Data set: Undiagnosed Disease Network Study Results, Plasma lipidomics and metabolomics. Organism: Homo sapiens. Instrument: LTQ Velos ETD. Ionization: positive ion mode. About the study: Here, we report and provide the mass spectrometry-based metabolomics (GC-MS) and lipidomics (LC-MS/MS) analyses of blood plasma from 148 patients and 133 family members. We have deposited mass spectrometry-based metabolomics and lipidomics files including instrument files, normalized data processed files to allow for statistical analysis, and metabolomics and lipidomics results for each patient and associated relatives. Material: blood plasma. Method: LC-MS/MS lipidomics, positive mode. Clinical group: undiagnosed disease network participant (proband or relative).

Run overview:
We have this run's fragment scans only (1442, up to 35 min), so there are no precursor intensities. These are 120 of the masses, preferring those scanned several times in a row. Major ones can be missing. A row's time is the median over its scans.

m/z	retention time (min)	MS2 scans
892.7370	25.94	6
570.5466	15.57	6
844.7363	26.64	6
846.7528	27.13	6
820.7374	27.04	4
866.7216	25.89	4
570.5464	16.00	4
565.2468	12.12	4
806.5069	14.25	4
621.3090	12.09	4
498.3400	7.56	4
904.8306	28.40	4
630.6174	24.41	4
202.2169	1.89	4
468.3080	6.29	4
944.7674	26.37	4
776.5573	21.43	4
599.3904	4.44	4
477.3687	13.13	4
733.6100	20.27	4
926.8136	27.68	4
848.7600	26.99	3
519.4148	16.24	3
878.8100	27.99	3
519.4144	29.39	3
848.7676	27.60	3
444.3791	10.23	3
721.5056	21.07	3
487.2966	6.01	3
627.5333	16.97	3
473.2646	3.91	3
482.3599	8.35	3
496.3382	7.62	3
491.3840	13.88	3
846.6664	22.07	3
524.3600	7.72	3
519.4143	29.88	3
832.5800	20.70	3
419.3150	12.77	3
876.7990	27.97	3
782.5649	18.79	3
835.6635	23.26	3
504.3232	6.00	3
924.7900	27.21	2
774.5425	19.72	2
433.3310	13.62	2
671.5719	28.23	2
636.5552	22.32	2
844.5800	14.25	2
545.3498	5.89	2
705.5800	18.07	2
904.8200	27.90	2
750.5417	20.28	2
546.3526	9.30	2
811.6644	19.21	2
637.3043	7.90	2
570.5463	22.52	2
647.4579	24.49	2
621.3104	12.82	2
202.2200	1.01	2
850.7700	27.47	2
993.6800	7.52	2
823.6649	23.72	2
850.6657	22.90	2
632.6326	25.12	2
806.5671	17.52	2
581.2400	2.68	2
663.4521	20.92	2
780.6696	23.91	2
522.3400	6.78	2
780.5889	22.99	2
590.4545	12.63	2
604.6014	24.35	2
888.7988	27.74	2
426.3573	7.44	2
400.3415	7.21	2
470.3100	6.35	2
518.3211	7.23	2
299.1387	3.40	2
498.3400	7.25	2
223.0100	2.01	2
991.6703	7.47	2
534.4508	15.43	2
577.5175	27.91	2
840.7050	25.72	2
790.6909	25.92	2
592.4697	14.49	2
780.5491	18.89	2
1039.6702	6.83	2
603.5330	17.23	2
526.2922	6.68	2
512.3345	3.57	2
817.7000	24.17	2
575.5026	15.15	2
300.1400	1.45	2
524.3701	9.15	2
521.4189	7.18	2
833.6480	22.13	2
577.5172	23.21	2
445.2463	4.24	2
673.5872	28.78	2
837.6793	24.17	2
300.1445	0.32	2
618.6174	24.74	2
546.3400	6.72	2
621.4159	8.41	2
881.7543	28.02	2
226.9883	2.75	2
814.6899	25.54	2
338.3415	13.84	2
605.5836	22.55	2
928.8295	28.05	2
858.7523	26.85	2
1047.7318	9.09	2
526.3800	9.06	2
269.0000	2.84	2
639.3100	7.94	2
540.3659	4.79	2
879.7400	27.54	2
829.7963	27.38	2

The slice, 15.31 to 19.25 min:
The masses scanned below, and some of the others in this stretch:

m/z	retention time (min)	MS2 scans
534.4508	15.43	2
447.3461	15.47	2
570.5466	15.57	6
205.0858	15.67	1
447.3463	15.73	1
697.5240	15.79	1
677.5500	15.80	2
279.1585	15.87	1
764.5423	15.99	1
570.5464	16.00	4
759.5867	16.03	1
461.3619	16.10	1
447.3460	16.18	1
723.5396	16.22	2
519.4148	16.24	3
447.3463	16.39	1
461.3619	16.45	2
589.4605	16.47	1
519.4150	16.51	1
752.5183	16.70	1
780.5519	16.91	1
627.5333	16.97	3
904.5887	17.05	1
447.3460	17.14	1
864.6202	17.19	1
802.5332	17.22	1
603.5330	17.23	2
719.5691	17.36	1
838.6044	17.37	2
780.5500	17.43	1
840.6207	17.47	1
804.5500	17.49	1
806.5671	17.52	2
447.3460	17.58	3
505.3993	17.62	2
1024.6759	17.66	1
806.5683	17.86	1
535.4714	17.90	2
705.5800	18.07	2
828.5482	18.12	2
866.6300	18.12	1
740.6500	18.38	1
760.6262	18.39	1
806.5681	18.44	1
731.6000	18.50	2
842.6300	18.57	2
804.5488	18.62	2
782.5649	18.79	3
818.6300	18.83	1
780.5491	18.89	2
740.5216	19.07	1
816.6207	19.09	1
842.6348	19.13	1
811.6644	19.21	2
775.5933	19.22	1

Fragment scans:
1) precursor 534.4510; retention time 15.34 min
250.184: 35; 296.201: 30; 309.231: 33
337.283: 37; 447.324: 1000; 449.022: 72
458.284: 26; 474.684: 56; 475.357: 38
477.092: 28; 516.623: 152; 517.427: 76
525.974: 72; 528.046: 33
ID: Best ion formula, uncertain: C33H60NO4+. Some main peaks are unassigned, so the spectrum may be mixed.

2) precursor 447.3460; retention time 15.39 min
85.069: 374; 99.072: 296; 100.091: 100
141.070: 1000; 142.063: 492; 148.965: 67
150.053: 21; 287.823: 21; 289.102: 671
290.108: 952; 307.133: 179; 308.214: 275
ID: Best ion formula, uncertain: C28H47O4+. Some main peaks are unassigned, so the spectrum may be mixed.

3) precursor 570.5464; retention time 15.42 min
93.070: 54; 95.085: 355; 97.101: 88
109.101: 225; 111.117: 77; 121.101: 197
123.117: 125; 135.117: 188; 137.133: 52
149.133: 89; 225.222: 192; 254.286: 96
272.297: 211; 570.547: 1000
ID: Low-mass fragments fit 149.133 C11H17+, 137.133 C10H17+, 135.117 C10H15+, 123.117 C9H15+, 121.101 C9H13+, 111.117 C8H15+, 109.101 C8H13+, 97.101 C7H13+, 95.085 C7H11+, 93.070 C7H9+.

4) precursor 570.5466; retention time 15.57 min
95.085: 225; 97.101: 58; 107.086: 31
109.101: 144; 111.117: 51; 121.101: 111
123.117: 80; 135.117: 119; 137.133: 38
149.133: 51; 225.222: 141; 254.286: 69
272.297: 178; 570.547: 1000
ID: Low-mass fragments fit 149.133 C11H17+, 137.133 C10H17+, 135.117 C10H15+, 123.117 C9H15+, 121.101 C9H13+, 111.117 C8H15+, 109.101 C8H13+, 107.086 C8H11+, 97.101 C7H13+, 95.085 C7H11+.

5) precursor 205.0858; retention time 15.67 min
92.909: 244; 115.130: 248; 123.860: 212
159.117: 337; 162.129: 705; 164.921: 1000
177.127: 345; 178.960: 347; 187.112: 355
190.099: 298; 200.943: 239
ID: Best ion formula, uncertain: C12H13O3+. This scan alone may not settle the call.

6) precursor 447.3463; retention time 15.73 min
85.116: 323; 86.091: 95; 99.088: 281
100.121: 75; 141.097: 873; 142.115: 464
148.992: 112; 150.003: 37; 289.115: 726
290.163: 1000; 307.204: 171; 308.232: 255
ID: Best ion formula, uncertain: C28H47O4+. This scan alone may not settle the call. Some main peaks are unassigned, so the spectrum may be mixed.

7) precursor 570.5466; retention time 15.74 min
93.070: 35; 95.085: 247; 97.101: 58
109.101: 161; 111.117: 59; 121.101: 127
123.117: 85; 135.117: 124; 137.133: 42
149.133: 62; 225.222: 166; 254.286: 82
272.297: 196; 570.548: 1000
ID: Low-mass fragments fit 149.133 C11H17+, 137.133 C10H17+, 135.117 C10H15+, 123.117 C9H15+, 121.101 C9H13+, 111.117 C8H15+, 109.101 C8H13+, 97.101 C7H13+, 95.085 C7H11+, 93.070 C7H9+.

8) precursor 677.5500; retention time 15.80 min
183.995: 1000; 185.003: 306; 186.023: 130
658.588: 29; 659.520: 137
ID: Reads as inorganic or metal-containing ion. This scan alone may not settle the call.

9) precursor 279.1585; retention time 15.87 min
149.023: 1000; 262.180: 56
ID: C16H23O4+; most likely C16H22O4 as [M+H]+. No structure assigned. Likely class: Benzene and substituted derivatives.
Fragment ions:
- 149.023 C8H5O3+
Ranked candidates for C16H22O4 [M+H]+:
- Dibutyl phthalate, CCCCOC(=O)c1ccccc1C(=O)OCCCC 27%
- Octyl hydrogen phthalate, CCCCCCCCOC(=O)c1ccccc1C(=O)O 8%
- Diisobutyl phthalate, CC(C)COC(=O)c1ccccc1C(=O)OCC(C)C 7%
- none of these 58%

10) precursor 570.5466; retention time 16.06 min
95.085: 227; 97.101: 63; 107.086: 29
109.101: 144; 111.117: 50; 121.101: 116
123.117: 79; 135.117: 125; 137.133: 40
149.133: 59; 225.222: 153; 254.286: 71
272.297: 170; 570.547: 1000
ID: Low-mass fragments fit 149.133 C11H17+, 137.133 C10H17+, 135.117 C10H15+, 123.117 C9H15+, 121.101 C9H13+, 111.117 C8H15+, 109.101 C8H13+, 107.086 C8H11+, 97.101 C7H13+, 95.085 C7H11+.

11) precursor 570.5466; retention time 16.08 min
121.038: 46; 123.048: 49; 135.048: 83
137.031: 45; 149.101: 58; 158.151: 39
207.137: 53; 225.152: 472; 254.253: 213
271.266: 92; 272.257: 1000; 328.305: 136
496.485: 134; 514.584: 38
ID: Ranked ion formulas (unconfirmed): C35H72NO4+ 0.24.

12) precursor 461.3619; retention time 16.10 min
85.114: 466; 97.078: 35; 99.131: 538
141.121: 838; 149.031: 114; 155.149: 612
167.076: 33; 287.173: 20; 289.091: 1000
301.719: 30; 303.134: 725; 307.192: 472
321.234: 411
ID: Best ion formula, uncertain: C29H49O4+. This scan alone may not settle the call. Some main peaks are unassigned, so the spectrum may be mixed.

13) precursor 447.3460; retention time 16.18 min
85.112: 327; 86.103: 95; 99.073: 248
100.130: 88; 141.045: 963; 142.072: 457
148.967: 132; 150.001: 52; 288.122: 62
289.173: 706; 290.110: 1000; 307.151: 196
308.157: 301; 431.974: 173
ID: Best ion formula, uncertain: C28H47O4+. This scan alone may not settle the call. Some main peaks are unassigned, so the spectrum may be mixed.

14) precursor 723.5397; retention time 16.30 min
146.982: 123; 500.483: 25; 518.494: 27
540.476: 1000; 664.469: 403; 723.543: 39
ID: A weak lead: SM 34:2;O2, C39H77N2O6P, [M+Na]+.
Fragment ions:
- 146.982 C2H5NaO4P+
- 664.469 C36H68NNaO6P+ loss of C3H9N
- 723.543 precursor

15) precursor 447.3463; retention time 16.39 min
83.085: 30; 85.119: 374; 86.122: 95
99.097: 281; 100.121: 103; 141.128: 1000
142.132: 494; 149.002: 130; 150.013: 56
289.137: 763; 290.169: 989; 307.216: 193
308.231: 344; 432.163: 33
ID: Best ion formula, uncertain: C28H47O4+. Some main peaks are unassigned, so the spectrum may be mixed.

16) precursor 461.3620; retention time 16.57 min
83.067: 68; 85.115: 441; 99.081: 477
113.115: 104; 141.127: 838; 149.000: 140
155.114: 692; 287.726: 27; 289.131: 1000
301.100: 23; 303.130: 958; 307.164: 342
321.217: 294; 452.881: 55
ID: Composition C29H49O4+; not identified further. This scan alone may not settle the call. Some main peaks are unassigned, so the spectrum may be mixed.

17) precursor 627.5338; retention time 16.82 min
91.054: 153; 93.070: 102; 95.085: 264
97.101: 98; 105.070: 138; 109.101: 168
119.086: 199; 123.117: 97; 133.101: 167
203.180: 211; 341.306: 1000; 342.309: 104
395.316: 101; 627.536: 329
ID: Best ion formula, uncertain: C41H71O4+.
Fragment ions:
- 91.054 C7H7+
- 93.070 C7H9+
- 95.085 C7H11+
- 97.101 C7H13+
- 105.070 C8H9+
- 109.101 C8H13+
- 119.086 C9H11+
- 123.117 C9H15+
- 133.101 C10H13+
- 203.180 C15H23+
- 341.306 C21H41O3+
- 395.316 C24H43O4+
- 627.536 precursor

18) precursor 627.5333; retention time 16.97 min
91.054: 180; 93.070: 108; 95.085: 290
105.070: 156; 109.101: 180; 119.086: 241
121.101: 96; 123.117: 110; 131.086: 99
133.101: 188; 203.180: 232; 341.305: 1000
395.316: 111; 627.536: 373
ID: Best ion formula, uncertain: C41H71O4+.
Fragment ions:
- 91.054 C7H7+
- 93.070 C7H9+
- 95.085 C7H11+
- 105.070 C8H9+
- 109.101 C8H13+
- 119.086 C9H11+
- 121.101 C9H13+
- 123.117 C9H15+
- 131.086 C10H11+
- 133.101 C10H13+
- 203.180 C15H23+
- 341.305 C21H41O3+
- 395.316 C24H43O4+
- 627.536 precursor

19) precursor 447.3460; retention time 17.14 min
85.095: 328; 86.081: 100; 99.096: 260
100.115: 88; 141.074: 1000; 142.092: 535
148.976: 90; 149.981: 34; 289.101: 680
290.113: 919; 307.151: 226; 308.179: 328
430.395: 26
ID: Best ion formula, uncertain: C28H47O4+. This scan alone may not settle the call. Some main peaks are unassigned, so the spectrum may be mixed.

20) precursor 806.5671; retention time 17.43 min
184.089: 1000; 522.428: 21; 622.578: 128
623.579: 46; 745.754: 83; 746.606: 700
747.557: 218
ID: A weak lead: PC 38:6, C46H80NO8P, [M+H]+.
Fragment ions:
- 622.578 C39H76NO4+
- 747.557 C44H78NO6P+•

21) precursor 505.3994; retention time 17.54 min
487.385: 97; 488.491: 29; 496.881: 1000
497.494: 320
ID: Best ion formula, uncertain: C30H53N2O4+. This scan alone may not settle the call. Some main peaks are unassigned, so the spectrum may be mixed.

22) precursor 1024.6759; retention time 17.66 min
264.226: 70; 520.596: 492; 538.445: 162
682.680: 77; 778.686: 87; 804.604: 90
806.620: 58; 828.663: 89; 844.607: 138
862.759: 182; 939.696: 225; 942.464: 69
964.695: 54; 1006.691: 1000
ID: Best ion formula, uncertain: C52H98NO18+. This scan alone may not settle the call. Some main peaks are unassigned, so the spectrum may be mixed.

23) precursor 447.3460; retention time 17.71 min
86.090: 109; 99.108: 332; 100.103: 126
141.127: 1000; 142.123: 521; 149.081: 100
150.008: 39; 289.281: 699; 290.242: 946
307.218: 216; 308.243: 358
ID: Best ion formula, uncertain: C28H47O4+. Some main peaks are unassigned, so the spectrum may be mixed.

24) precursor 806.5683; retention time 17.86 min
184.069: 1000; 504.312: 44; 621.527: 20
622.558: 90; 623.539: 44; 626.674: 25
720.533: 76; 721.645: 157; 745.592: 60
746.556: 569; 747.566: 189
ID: Composition C46H81NO8P+; not identified further.

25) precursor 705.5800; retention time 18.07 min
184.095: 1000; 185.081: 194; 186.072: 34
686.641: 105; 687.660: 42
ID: Best ion formula, uncertain: C40H82O7P+. This scan alone may not settle the call. Some main peaks are unassigned, so the spectrum may be mixed.

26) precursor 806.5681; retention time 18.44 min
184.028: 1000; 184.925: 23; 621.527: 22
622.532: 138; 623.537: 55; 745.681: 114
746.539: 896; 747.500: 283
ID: C46H81NO8P+; most likely C46H80NO8P as [M+H]+. No structure assigned. This scan alone may not settle the call.
Fragment ions:
- 184.028 C8H9O3P+•
- 747.500 C43H72O8P+ loss of C3H9N

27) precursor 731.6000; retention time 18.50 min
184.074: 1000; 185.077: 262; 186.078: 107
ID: Best ion formula, uncertain: C41H84N2O6P+. Likely class: Sphingolipids. This scan alone may not settle the call.
Fragment ions:
- 184.074 C5H15NO4P+

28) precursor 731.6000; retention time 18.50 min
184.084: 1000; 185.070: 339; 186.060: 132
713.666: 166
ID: Best ion formula, uncertain: C41H84N2O6P+. This scan alone may not settle the call.
Fragment ions:
- 184.084 C8H12N2O3+•

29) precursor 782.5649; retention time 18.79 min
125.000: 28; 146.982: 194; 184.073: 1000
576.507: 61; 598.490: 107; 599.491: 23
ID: Best ion formula, uncertain: C42H82NNaO8P+. Likely class: Glycerophospholipids.
Fragment ions:
- 146.982 C2H5NaO4P+

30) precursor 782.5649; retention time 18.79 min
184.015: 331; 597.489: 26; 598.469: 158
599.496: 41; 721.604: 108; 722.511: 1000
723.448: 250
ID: A weak lead: PC 36:4, C44H80NO8P, [M+H]+. This scan alone may not settle the call.
Fragment ions:
- 722.511 C41H73NO7P+ loss of C3H8O

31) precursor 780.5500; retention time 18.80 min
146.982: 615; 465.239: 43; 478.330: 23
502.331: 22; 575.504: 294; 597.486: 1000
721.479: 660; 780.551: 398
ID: C42H80NNaO8P+; most likely C42H80NO8P as [M+Na]+. No structure assigned. Likely class: Glycerophospholipids.
Fragment ions:
- 146.982 C2H5NaO4P+
- 465.239 C23H39NaO6P+
- 721.479 C39H71NaO8P+ loss of C3H9N
- 780.551 precursor

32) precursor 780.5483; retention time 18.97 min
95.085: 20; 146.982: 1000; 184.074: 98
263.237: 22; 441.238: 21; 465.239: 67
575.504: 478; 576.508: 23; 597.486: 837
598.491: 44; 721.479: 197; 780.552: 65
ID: C42H80NNaO8P+; most likely C42H80NO8P as [M+Na]+. No structure assigned. Likely class: Glycerophospholipids.
Fragment ions:
- 146.982 C2H5NaO4P+
- 465.239 C23H39NaO6P+
- 721.479 C39H71NaO8P+ loss of C3H9N
- 780.552 precursor

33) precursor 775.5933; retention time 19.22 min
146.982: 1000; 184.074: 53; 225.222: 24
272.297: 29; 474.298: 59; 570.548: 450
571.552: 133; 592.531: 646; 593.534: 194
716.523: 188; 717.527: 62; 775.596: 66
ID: Best ion formula, uncertain: C42H84N2O8P+. This scan alone may not settle the call.

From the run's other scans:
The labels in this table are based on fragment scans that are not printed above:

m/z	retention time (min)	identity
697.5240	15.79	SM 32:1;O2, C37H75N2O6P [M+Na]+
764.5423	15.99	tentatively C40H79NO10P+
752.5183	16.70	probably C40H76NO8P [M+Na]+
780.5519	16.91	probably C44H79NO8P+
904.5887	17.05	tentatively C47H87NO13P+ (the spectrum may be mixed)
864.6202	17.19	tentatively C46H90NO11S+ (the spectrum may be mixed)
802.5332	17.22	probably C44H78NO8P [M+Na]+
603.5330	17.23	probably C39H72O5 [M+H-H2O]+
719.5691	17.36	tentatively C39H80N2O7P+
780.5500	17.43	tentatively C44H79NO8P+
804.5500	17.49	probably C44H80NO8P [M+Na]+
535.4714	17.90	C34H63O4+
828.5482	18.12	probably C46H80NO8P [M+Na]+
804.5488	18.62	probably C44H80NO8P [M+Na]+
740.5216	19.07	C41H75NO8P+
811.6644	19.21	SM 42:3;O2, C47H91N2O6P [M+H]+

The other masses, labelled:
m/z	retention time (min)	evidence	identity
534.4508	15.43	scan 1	tentatively C33H60NO4+ (the spectrum may be mixed)
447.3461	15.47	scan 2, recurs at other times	tentatively C28H47O4+ (the spectrum may be mixed) (perhaps background, or a peak's tail)
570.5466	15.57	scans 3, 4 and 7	unknown
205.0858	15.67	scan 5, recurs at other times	tentatively C12H13O3+ (perhaps background, or a peak's tail)
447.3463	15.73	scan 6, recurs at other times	tentatively C28H47O4+ (the spectrum may be mixed) (perhaps background, or a peak's tail)
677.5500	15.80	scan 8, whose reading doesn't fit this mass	unknown
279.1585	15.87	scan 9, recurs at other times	probably C16H22O4 [M+H]+ (perhaps background, or a peak's tail)
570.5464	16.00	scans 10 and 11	unknown
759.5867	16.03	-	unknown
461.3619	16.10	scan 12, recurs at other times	tentatively C29H49O4+ (the spectrum may be mixed) (perhaps background, or a peak's tail)
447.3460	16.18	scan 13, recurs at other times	tentatively C28H47O4+ (the spectrum may be mixed) (perhaps background, or a peak's tail)
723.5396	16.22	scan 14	tentatively SM 34:2;O2, C39H77N2O6P [M+Na]+
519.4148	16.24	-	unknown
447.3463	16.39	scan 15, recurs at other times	tentatively C28H47O4+ (the spectrum may be mixed) (perhaps background, or a peak's tail)
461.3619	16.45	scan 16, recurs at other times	probably C29H49O4+ (the spectrum may be mixed) (perhaps background, or a peak's tail)
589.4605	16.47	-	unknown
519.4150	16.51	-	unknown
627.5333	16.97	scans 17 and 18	tentatively C41H71O4+
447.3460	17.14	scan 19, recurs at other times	tentatively C28H47O4+ (the spectrum may be mixed) (perhaps background, or a peak's tail)
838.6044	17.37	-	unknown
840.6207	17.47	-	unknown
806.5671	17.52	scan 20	tentatively PC 38:6, C46H80NO8P [M+H]+
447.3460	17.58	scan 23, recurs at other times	tentatively C28H47O4+ (the spectrum may be mixed) (perhaps background, or a peak's tail)
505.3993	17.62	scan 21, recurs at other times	tentatively C30H53N2O4+ (the spectrum may be mixed) (perhaps background, or a peak's tail)
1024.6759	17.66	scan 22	tentatively C52H98NO18+ (the spectrum may be mixed)
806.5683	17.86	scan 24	probably C46H81NO8P+
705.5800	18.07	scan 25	tentatively C40H82O7P+ (the spectrum may be mixed)
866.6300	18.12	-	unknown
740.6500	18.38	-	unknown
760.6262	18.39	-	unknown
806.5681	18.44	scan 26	probably C46H80NO8P [M+H]+
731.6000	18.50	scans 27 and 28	tentatively C41H84N2O6P+
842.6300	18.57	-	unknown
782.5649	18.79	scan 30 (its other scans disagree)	tentatively PC 36:4, C44H80NO8P [M+H]+
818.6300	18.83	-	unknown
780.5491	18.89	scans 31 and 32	probably C42H80NO8P [M+Na]+
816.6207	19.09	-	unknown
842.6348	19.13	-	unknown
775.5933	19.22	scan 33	tentatively C42H84N2O8P+